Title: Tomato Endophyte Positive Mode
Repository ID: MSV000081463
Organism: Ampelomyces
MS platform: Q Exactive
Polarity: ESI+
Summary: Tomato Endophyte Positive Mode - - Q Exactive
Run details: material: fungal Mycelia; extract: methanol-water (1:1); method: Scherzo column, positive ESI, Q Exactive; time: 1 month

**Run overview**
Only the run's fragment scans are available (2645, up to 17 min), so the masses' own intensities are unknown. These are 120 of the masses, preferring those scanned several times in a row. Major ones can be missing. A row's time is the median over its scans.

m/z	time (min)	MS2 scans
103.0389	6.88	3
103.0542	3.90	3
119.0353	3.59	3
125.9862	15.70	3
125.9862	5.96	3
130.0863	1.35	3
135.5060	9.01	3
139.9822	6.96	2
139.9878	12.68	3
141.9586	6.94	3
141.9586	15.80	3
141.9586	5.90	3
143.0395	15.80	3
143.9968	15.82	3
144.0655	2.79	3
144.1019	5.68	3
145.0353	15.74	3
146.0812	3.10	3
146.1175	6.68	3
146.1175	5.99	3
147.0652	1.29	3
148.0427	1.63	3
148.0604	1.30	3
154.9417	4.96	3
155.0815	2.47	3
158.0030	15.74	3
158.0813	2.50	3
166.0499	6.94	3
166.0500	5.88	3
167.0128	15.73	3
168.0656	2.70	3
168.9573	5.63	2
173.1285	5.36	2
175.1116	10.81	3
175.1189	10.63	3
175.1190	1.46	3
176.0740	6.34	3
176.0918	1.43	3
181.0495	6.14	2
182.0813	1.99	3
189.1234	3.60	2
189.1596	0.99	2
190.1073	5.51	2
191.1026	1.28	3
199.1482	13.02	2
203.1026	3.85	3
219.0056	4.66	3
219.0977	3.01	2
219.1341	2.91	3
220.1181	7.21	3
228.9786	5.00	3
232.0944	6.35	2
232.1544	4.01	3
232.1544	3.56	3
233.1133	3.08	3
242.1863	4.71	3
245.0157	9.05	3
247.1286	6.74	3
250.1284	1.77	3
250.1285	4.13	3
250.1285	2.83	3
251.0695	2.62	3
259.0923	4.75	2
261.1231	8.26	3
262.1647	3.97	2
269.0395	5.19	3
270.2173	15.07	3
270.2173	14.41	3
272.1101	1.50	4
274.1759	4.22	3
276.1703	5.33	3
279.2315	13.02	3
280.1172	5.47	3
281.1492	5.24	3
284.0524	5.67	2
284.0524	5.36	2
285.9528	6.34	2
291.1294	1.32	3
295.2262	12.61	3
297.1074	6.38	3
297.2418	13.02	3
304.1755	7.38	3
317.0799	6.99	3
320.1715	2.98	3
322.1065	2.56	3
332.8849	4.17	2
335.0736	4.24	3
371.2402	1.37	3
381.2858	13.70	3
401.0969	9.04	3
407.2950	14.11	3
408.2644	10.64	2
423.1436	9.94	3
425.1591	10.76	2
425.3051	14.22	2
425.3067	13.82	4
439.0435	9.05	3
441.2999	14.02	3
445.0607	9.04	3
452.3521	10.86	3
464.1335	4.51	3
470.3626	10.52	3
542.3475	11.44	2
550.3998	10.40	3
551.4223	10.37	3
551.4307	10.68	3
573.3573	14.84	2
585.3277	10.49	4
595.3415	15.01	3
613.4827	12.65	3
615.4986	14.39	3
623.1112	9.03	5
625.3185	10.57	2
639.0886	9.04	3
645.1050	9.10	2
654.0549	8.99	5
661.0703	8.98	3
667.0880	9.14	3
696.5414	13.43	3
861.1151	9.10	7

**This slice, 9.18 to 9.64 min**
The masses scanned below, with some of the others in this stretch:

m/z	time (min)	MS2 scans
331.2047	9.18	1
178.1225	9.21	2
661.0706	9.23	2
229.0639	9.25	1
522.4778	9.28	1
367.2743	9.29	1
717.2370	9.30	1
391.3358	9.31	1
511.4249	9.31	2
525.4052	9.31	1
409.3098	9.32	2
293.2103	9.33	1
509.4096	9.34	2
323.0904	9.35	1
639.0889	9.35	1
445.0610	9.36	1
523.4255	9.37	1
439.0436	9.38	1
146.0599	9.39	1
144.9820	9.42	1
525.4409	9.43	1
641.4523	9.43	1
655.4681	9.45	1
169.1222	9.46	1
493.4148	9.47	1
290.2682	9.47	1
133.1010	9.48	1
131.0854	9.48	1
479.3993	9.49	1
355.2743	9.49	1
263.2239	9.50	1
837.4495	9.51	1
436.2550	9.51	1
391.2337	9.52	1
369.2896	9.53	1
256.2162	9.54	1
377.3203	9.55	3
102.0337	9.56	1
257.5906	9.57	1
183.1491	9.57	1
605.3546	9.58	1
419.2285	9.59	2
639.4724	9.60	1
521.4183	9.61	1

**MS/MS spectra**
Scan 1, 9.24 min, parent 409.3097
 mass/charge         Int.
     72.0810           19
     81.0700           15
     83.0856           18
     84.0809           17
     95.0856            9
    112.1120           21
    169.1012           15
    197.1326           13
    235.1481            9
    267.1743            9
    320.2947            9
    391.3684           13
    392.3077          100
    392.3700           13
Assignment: By mass alone: 169.1012 C13H13+, 112.1120 C7H14N+, 95.0856 C7H11+, 84.0809 C5H10N+, 83.0856 C6H11+, 81.0700 C6H9+, 72.0810 C4H10N+. Tentative formulas, best first: C20H45N2O4S+, score 0.09. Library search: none.

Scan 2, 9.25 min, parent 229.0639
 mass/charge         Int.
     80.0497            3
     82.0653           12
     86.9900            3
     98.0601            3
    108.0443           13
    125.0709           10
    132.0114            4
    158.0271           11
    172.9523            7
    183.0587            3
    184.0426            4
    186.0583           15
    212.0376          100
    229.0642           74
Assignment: Ion formula C9H13N2O3S+; adduct and structure open.
Assigned peaks: 82.0653: C5H8N+; 108.0443: C6H6NO+; 125.0709: C6H9N2O+; 158.0271: C6H8NO2S+ (loss of C3H5NO); 184.0426: C8H10NO2S+ (loss of CH3NO); 186.0583: C8H12NO2S+ (loss of HNCO); 212.0376: C9H10NO3S+ (loss of NH3); 229.0642: C9H13N2O3S+ (precursor)

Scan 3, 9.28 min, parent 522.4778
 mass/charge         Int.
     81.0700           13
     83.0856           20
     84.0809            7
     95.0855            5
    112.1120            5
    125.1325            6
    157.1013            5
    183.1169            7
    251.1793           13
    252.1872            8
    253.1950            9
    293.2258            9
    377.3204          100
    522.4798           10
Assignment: By mass alone: 157.1013 C12H13+, 125.1325 C9H17+, 112.1120 C7H14N+, 84.0809 C5H10N+, 83.0856 C6H11+, 81.0700 C6H9+. Tentative formulas, best first: C35H60N3+, score 0.12. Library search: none.

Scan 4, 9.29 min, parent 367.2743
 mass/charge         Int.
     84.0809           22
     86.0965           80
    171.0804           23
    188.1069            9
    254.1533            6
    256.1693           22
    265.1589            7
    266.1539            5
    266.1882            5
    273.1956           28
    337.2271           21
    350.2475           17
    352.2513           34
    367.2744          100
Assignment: Ion C24H35N2O+, likely [M+H]+ of C24H34N2O; structure open.
Assigned peaks: 84.0809: C5H10N+; 86.0965: C5H12N+; 171.0804: C12H11O+; 188.1069: C12H14NO+; 254.1533: C17H20NO+; 256.1693: C17H22NO+; 265.1589: C19H21O+; 266.1539: C18H20NO+; 273.1956: C17H25N2O+ (loss of C7H10); 337.2271: C22H29N2O+ (loss of C2H6); 350.2475: C24H32NO+ (loss of NH3); 352.2513: C23H32N2O+•; 367.2744: C24H35N2O+ (precursor)

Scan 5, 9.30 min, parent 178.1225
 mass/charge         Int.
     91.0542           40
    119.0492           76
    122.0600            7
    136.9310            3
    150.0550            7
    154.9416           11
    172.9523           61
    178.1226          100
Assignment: Ion formula probably C11H16NO+.
Chance of each structure for C11H16NO [M]+: trimethyl(phenacyl)azanium, C[N+](C)(C)CC(=O)c1ccccc1, p=0.10; (2-formylphenyl)methyl-trimethylazanium, C[N+](C)(C)Cc1ccccc1C=O, p=0.08; [(E)-2-(4-hydroxyphenyl)ethenyl]-trimethylazanium, C[N+](C)(C)C=Cc1ccc(O)cc1, p=0.08; trimethyl-(4-methylbenzoyl)azanium, Cc1ccc(C(=O)[N+](C)(C)C)cc1, p=0.04; not listed, p=0.70
Assigned peaks: 91.0542: C7H7+ (loss of C4H9NO); 119.0492: C8H7O+ (loss of C3H9N); 122.0600: C7H8NO+ (loss of C4H8); 178.1226: C11H16NO+ (precursor)

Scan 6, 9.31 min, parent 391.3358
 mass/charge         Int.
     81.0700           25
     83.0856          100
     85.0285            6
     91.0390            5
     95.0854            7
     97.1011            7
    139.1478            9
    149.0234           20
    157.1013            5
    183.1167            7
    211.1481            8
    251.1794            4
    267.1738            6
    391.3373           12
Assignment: Ion formula probably C29H43+.
Assigned peaks: 81.0700: C6H9+; 83.0856: C6H11+; 95.0854: C7H11+; 97.1011: C7H13+; 139.1478: C10H19+; 157.1013: C12H13+; 183.1167: C14H15+; 211.1481: C16H19+; 251.1794: C19H23+; 391.3373: C29H43+ (precursor)

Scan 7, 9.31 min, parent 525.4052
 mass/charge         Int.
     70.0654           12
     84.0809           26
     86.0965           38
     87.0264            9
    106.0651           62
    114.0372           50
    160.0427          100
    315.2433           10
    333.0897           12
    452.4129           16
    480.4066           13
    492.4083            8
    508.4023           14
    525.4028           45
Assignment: By mass alone: 106.0651 C7H8N+, 86.0965 C5H12N+, 84.0809 C5H10N+, 70.0654 C4H8N+. Formula: undetermined. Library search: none.

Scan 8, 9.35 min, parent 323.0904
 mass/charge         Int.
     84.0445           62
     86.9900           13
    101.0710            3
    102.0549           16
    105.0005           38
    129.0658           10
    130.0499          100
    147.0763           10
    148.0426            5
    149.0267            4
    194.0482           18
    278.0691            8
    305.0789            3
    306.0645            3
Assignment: Ion C11H19N2O7S+, likely [M+H]+ of C11H18N2O7S; structure open.
Chance of each structure for C11H18N2O7S [M+H]+: NC(=O)CCC(NC(=O)C(O)CSCCC(=O)O)C(=O)O (in silico), p=0.08; NC(=O)CCC(NC(=O)CCSCC(O)C(=O)O)C(=O)O (in silico), p=0.04; not listed, p=0.88
Assigned peaks: 84.0445: C4H6NO+; 86.9900: C3H3OS+; 102.0549: C4H8NO2+; 105.0005: C3H5O2S+; 129.0658: C5H9N2O2+; 130.0499: C5H8NO3+; 147.0763: C5H11N2O3+; 148.0426: C5H10NO2S+; 194.0482: C6H12NO4S+; 278.0691: C10H16NO6S+ (loss of CH3NO)

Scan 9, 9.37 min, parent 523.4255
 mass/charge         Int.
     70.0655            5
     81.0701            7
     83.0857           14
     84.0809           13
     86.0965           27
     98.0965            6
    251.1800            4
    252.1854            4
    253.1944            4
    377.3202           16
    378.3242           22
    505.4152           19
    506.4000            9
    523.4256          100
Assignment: Formula C34H54N2O2 ([M+H]+), rings plus double bonds: 9. No structure assigned.
Assigned peaks: 70.0655: C4H8N+; 81.0701: C6H9+; 83.0857: C6H11+; 84.0809: C5H10N+; 86.0965: C5H12N+; 98.0965: C6H12N+; 251.1800: C19H23+; 253.1944: C19H25+; 377.3202: C28H41+; 378.3242: C23H42N2O2+•; 505.4152: C34H53N2O+ (loss of H2O); 506.4000: C34H52NO2+ (loss of NH3); 523.4256: C34H55N2O2+ (precursor)

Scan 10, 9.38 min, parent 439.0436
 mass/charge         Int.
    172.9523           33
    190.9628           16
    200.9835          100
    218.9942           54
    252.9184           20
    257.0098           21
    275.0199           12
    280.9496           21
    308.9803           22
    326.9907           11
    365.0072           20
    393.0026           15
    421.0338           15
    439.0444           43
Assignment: Neutral losses: H2O to 421.0338, C2H6O to 393.0026. Formula: undetermined. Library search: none.

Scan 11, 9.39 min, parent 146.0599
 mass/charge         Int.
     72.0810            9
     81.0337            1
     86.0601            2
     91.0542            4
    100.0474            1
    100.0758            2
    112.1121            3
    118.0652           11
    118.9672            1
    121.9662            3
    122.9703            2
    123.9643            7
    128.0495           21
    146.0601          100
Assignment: Ion formula C9H8NO+; adduct and structure open.
Assigned peaks: 81.0337: C5H5O+ (loss of C4H3N); 91.0542: C7H7+ (loss of C2HNO); 118.0652: C8H8N+ (loss of CO); 128.0495: C9H6N+ (loss of H2O); 146.0601: C9H8NO+ (precursor)

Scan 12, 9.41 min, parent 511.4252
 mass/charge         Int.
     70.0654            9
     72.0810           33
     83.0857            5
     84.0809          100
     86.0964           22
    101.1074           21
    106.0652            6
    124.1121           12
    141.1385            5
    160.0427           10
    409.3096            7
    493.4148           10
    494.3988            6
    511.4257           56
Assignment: Ion formula probably C33H55N2O2+.
Assigned peaks: 70.0654: C4H8N+; 72.0810: C4H10N+; 83.0857: C6H11+; 84.0809: C5H10N+; 86.0964: C5H12N+; 101.1074: C5H13N2+; 106.0652: C7H8N+; 124.1121: C8H14N+; 141.1385: C8H17N2+; 409.3096: C28H41O2+; 493.4148: C33H53N2O+ (loss of H2O); 494.3988: C33H52NO2+ (loss of NH3); 511.4257: C33H55N2O2+ (precursor)

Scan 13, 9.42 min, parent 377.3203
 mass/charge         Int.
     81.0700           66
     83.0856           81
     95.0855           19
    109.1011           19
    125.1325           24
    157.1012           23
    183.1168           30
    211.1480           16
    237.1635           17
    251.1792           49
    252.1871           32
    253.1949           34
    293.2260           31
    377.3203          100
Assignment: Ion formula C28H41+; adduct and structure open. Likely class: Steroids and steroid derivatives.
Chance of each structure: CC(C)C(C)C=CC(C)C1CCC2C3=CC=C4C=CCCC4(C)C3=CCC21C as [M+H]+, p=0.10; 1alpha-hydroxyvitamin D2, C=C1C(=CC=C2CCCC3(C)C2CCC3C(C)C=CC(C)C(C)C)CC(O)CC1O as [M+H-2H2O]+, p=0.03; not listed, p=0.87
Assigned peaks: 81.0700: C6H9+; 83.0856: C6H11+; 95.0855: C7H11+; 109.1011: C8H13+; 125.1325: C9H17+; 157.1012: C12H13+; 183.1168: C14H15+; 211.1480: C16H19+; 237.1635: C18H21+; 251.1792: C19H23+; 252.1871: C19H24+•; 253.1949: C19H25+; 293.2260: C22H29+ (loss of C6H12); 377.3203: C28H41+ (precursor)

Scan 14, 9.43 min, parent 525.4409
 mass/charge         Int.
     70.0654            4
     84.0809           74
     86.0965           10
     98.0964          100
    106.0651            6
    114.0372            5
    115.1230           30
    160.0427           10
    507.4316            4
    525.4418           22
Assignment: C34H57N2O2+ fits the precursor's mass; [M+H]+ of C34H56N2O2. Structure not assigned.
Assigned peaks: 70.0654: C4H8N+; 84.0809: C5H10N+; 86.0965: C5H12N+; 98.0964: C6H12N+; 106.0651: C7H8N+; 115.1230: C6H15N2+; 507.4316: C34H55N2O+ (loss of H2O); 525.4418: C34H57N2O2+ (precursor)

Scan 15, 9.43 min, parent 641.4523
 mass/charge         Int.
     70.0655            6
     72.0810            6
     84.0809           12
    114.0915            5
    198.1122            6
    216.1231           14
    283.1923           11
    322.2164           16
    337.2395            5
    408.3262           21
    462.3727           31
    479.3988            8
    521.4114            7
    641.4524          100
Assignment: Ion formula probably C38H61N2O6+.
Assigned peaks: 70.0655: C4H8N+; 72.0810: C4H10N+; 84.0809: C5H10N+; 114.0915: C6H12NO+; 198.1122: C10H16NO3+; 216.1231: C10H18NO4+; 283.1923: C19H25NO+•; 322.2164: C22H28NO+; 337.2395: C23H31NO+•; 408.3262: C28H42NO+; 462.3727: C32H48NO+; 479.3988: C32H51N2O+; 521.4114: C34H53N2O2+; 641.4524: C38H61N2O6+ (precursor)

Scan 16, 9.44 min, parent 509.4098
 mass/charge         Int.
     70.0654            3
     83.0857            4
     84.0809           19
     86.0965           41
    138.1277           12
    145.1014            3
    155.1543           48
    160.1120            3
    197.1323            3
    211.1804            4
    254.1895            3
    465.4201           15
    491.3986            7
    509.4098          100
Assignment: Ion formula C33H53N2O2+; adduct and structure open.
Assigned peaks: 70.0654: C4H8N+; 83.0857: C6H11+; 84.0809: C5H10N+; 86.0965: C5H12N+; 138.1277: C9H16N+; 145.1014: C11H13+; 155.1543: C9H19N2+; 160.1120: C11H14N+; 197.1323: C15H17+; 211.1804: C12H23N2O+; 254.1895: C18H24N+; 465.4201: C32H53N2+ (loss of CO2); 491.3986: C33H51N2O+ (loss of H2O); 509.4098: C33H53N2O2+ (precursor)

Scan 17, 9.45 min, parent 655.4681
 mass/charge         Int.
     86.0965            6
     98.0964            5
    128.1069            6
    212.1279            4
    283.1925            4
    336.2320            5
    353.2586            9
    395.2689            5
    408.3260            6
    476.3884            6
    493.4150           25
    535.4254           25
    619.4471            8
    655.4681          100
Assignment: Ion formula probably C39H63N2O6+.
Assigned peaks: 86.0965: C5H12N+; 98.0964: C6H12N+; 128.1069: C7H14NO+; 212.1279: C11H18NO3+; 283.1925: C19H25NO+•; 336.2320: C23H30NO+; 353.2586: C23H33N2O+; 395.2689: C25H35N2O2+; 408.3260: C28H42NO+; 476.3884: C33H50NO+; 493.4150: C33H53N2O+; 535.4254: C35H55N2O2+; 619.4471: C39H59N2O4+ (loss of 2 H2O); 655.4681: C39H63N2O6+ (precursor)

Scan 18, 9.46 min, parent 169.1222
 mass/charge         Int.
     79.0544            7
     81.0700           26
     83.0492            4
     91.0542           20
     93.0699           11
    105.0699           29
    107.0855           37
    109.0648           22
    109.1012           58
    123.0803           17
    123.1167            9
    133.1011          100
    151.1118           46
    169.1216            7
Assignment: Ion formula C10H17O2+; adduct and structure open.
Assigned peaks: 79.0544: C6H7+ (loss of C4H10O2); 81.0700: C6H9+ (loss of C4H8O2); 91.0542: C7H7+; 93.0699: C7H9+ (loss of C3H8O2); 105.0699: C8H9+; 107.0855: C8H11+ (loss of C2H6O2); 109.0648: C7H9O+ (loss of C3H8O); 109.1012: C8H13+ (loss of C2H4O2); 123.0803: C8H11O+ (loss of C2H6O); 123.1167: C9H15+ (loss of CH2O2); 133.1011: C10H13+ (loss of 2 H2O); 151.1118: C10H15O+ (loss of H2O); 169.1216: C10H17O2+ (precursor)

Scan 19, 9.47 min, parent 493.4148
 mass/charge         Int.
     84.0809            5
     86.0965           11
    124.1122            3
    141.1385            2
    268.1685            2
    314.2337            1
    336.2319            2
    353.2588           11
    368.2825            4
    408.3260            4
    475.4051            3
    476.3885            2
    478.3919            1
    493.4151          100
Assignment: Ion formula probably C33H53N2O+.
Assigned peaks: 84.0809: C5H10N+; 86.0965: C5H12N+; 124.1122: C8H14N+; 141.1385: C8H17N2+; 268.1685: C18H22NO+; 336.2319: C23H30NO+; 353.2588: C23H33N2O+; 368.2825: C24H36N2O+•; 408.3260: C28H42NO+ (loss of C5H11N); 475.4051: C33H51N2+ (loss of H2O); 476.3885: C33H50NO+ (loss of NH3); 478.3919: C32H50N2O+•; 493.4151: C33H53N2O+ (precursor)

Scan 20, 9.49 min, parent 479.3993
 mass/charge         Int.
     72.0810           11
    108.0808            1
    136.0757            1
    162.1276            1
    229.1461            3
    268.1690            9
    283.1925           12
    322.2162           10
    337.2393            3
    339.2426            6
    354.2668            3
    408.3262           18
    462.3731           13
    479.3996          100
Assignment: Ion formula C32H51N2O+; adduct and structure open.
Assigned peaks: 72.0810: C4H10N+; 108.0808: C7H10N+; 136.0757: C8H10NO+; 162.1276: C11H16N+; 229.1461: C15H19NO+•; 268.1690: C18H22NO+; 283.1925: C19H25NO+•; 322.2162: C22H28NO+; 337.2393: C23H31NO+•; 339.2426: C22H31N2O+; 354.2668: C23H34N2O+•; 408.3262: C28H42NO+ (loss of C4H9N); 462.3731: C32H48NO+ (loss of NH3); 479.3996: C32H51N2O+ (precursor)

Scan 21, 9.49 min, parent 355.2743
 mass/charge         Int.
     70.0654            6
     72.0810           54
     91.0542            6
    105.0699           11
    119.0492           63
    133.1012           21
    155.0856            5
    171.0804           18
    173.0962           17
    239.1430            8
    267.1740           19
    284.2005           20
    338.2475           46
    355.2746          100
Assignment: Ion C23H35N2O+, likely [M+H]+ of C23H34N2O; structure open.
Assigned peaks: 70.0654: C4H8N+; 72.0810: C4H10N+; 91.0542: C7H7+; 105.0699: C8H9+; 119.0492: C8H7O+; 133.1012: C10H13+; 155.0856: C12H11+; 171.0804: C12H11O+; 173.0962: C12H13O+; 239.1430: C17H19O+; 267.1740: C19H23O+ (loss of C4H12N2); 284.2005: C19H26NO+ (loss of C4H9N); 338.2475: C23H32NO+ (loss of NH3); 355.2746: C23H35N2O+ (precursor)

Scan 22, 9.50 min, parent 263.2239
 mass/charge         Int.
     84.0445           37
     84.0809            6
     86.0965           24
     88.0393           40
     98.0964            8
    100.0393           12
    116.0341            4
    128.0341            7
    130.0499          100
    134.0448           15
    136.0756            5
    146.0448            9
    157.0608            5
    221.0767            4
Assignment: By mass alone: 98.0964 C6H12N+, 86.0965 C5H12N+, 84.0809 C5H10N+. Formula: undetermined. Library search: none.

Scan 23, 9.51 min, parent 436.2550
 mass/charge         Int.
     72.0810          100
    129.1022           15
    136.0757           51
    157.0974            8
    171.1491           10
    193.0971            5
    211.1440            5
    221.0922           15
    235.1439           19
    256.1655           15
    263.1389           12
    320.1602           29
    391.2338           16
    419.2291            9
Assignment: Ion C21H34N5O5+, likely [M+NH4]+ of C21H30N4O5; structure open.
Chance of each structure for C21H30N4O5 [M+NH4]+: CC(C)C1NC(=O)CNC(=O)C(Cc2ccc(O)cc2)NC(=O)C(C(C)C)NC1=O (in silico), p=0.17; CC(C)C1NC(=O)C(Cc2ccc(O)cc2)NC(=O)CNC(=O)C(C(C)C)NC1=O (in silico), p=0.04; not listed, p=0.79
Assigned peaks: 72.0810: C4H10N+; 129.1022: C6H13N2O+; 136.0757: C8H10NO+; 157.0974: C7H13N2O2+; 171.1491: C9H19N2O+; 193.0971: C10H13N2O2+; 211.1440: C11H19N2O2+; 221.0922: C11H13N2O3+; 235.1439: C13H19N2O2+; 256.1655: C12H22N3O3+; 263.1389: C14H19N2O3+; 320.1602: C16H22N3O4+; 391.2338: C20H31N4O4+ (loss of CH3NO); 419.2291: C21H31N4O5+ (loss of NH3)

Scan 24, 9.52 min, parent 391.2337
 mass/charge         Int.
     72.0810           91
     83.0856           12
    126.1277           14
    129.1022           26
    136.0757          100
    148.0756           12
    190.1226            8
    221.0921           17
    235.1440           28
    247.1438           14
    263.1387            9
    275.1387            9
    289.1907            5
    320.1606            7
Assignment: Ion C20H31N4O4+, likely [M+H]+ of C20H30N4O4; structure open.
Assigned peaks: 72.0810: C4H10N+; 83.0856: C6H11+; 126.1277: C8H16N+; 129.1022: C6H13N2O+; 136.0757: C8H10NO+; 148.0756: C9H10NO+; 190.1226: C12H16NO+; 221.0921: C11H13N2O3+; 235.1440: C13H19N2O2+; 247.1438: C14H19N2O2+; 263.1387: C14H19N2O3+; 275.1387: C15H19N2O3+; 289.1907: C17H25N2O2+; 320.1606: C16H22N3O4+ (loss of C4H9N)

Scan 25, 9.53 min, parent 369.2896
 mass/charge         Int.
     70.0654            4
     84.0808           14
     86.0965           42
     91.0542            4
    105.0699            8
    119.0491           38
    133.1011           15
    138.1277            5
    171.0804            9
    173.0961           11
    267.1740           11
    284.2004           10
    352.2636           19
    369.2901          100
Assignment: Ion formula C24H37N2O+; adduct and structure open.
Assigned peaks: 70.0654: C4H8N+; 84.0808: C5H10N+; 86.0965: C5H12N+; 91.0542: C7H7+; 105.0699: C8H9+; 119.0491: C8H7O+; 133.1011: C10H13+; 138.1277: C9H16N+; 171.0804: C12H11O+; 173.0961: C12H13O+; 267.1740: C19H23O+; 284.2004: C19H26NO+ (loss of C5H11N); 352.2636: C24H34NO+ (loss of NH3); 369.2901: C24H37N2O+ (precursor)

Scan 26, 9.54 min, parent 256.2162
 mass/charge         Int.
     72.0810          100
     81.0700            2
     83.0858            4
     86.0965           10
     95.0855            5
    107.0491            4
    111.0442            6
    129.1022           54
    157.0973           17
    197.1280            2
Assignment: Formula: undetermined. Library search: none.

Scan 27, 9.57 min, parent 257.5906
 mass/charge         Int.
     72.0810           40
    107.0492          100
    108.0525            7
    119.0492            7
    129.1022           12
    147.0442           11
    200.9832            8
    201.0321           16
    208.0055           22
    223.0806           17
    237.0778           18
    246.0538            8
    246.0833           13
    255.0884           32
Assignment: Formula: undetermined. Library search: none.

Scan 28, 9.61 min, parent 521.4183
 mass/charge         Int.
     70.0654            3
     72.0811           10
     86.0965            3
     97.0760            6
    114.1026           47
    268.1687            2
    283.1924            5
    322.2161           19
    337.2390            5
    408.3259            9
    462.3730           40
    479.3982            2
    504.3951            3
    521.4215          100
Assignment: By mass alone: 114.1026 C5H12N3+, 97.0760 C5H9N2+, 86.0965 C5H12N+, 72.0811 C4H10N+, 70.0654 C4H8N+. Formula: undetermined. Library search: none.

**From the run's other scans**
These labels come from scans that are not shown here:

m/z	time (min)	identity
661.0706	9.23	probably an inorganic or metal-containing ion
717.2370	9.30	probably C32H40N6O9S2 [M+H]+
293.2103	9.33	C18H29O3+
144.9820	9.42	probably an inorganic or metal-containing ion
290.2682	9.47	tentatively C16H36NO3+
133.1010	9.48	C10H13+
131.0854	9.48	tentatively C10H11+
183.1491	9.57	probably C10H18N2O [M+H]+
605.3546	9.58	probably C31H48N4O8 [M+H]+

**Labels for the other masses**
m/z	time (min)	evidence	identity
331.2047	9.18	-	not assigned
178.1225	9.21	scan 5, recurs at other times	tentatively C11H16NO+ (perhaps background, or a peak's tail)
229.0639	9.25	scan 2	C9H13N2O3S+
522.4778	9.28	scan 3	not assigned
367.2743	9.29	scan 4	probably C24H34N2O [M+H]+
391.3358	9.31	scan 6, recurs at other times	tentatively C29H43+ (perhaps background, or a peak's tail)
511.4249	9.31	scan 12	tentatively C33H55N2O2+
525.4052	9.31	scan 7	not assigned
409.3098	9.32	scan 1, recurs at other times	not assigned (perhaps background, or a peak's tail)
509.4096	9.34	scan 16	C33H53N2O2+
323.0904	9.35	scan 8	probably C11H18N2O7S [M+H]+
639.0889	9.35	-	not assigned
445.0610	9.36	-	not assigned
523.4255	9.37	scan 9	probably C34H54N2O2 [M+H]+
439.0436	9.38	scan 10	not assigned
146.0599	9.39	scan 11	C9H8NO+
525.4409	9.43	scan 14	probably C34H56N2O2 [M+H]+
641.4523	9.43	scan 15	tentatively C38H61N2O6+
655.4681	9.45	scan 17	tentatively C39H63N2O6+
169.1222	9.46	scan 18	C10H17O2+
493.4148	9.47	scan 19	tentatively C33H53N2O+
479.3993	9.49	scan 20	C32H51N2O+
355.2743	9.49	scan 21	probably C23H34N2O [M+H]+
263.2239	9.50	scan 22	not assigned
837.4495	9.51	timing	probably [2M+H]+ of the molecule that gives 436.2550 (C21H30N4O5)
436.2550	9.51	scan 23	probably C21H30N4O5 [M+NH4]+
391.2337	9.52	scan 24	probably C20H30N4O4 [M+H]+
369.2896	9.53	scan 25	C24H37N2O+
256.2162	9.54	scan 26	not assigned
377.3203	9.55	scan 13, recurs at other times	C28H41+ (perhaps background, or a peak's tail)
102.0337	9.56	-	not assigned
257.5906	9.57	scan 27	not assigned
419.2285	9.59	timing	probably [M+H]+ of the molecule that gives 436.2550 (C21H30N4O5)
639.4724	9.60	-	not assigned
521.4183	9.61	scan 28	not assigned

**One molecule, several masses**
- At 9.51 min, 3 masses probably come from one molecule, C21H30N4O5: 436.2550 [M+NH4]+, 419.2285 [M+H]+ and 837.4495 [2M+H]+.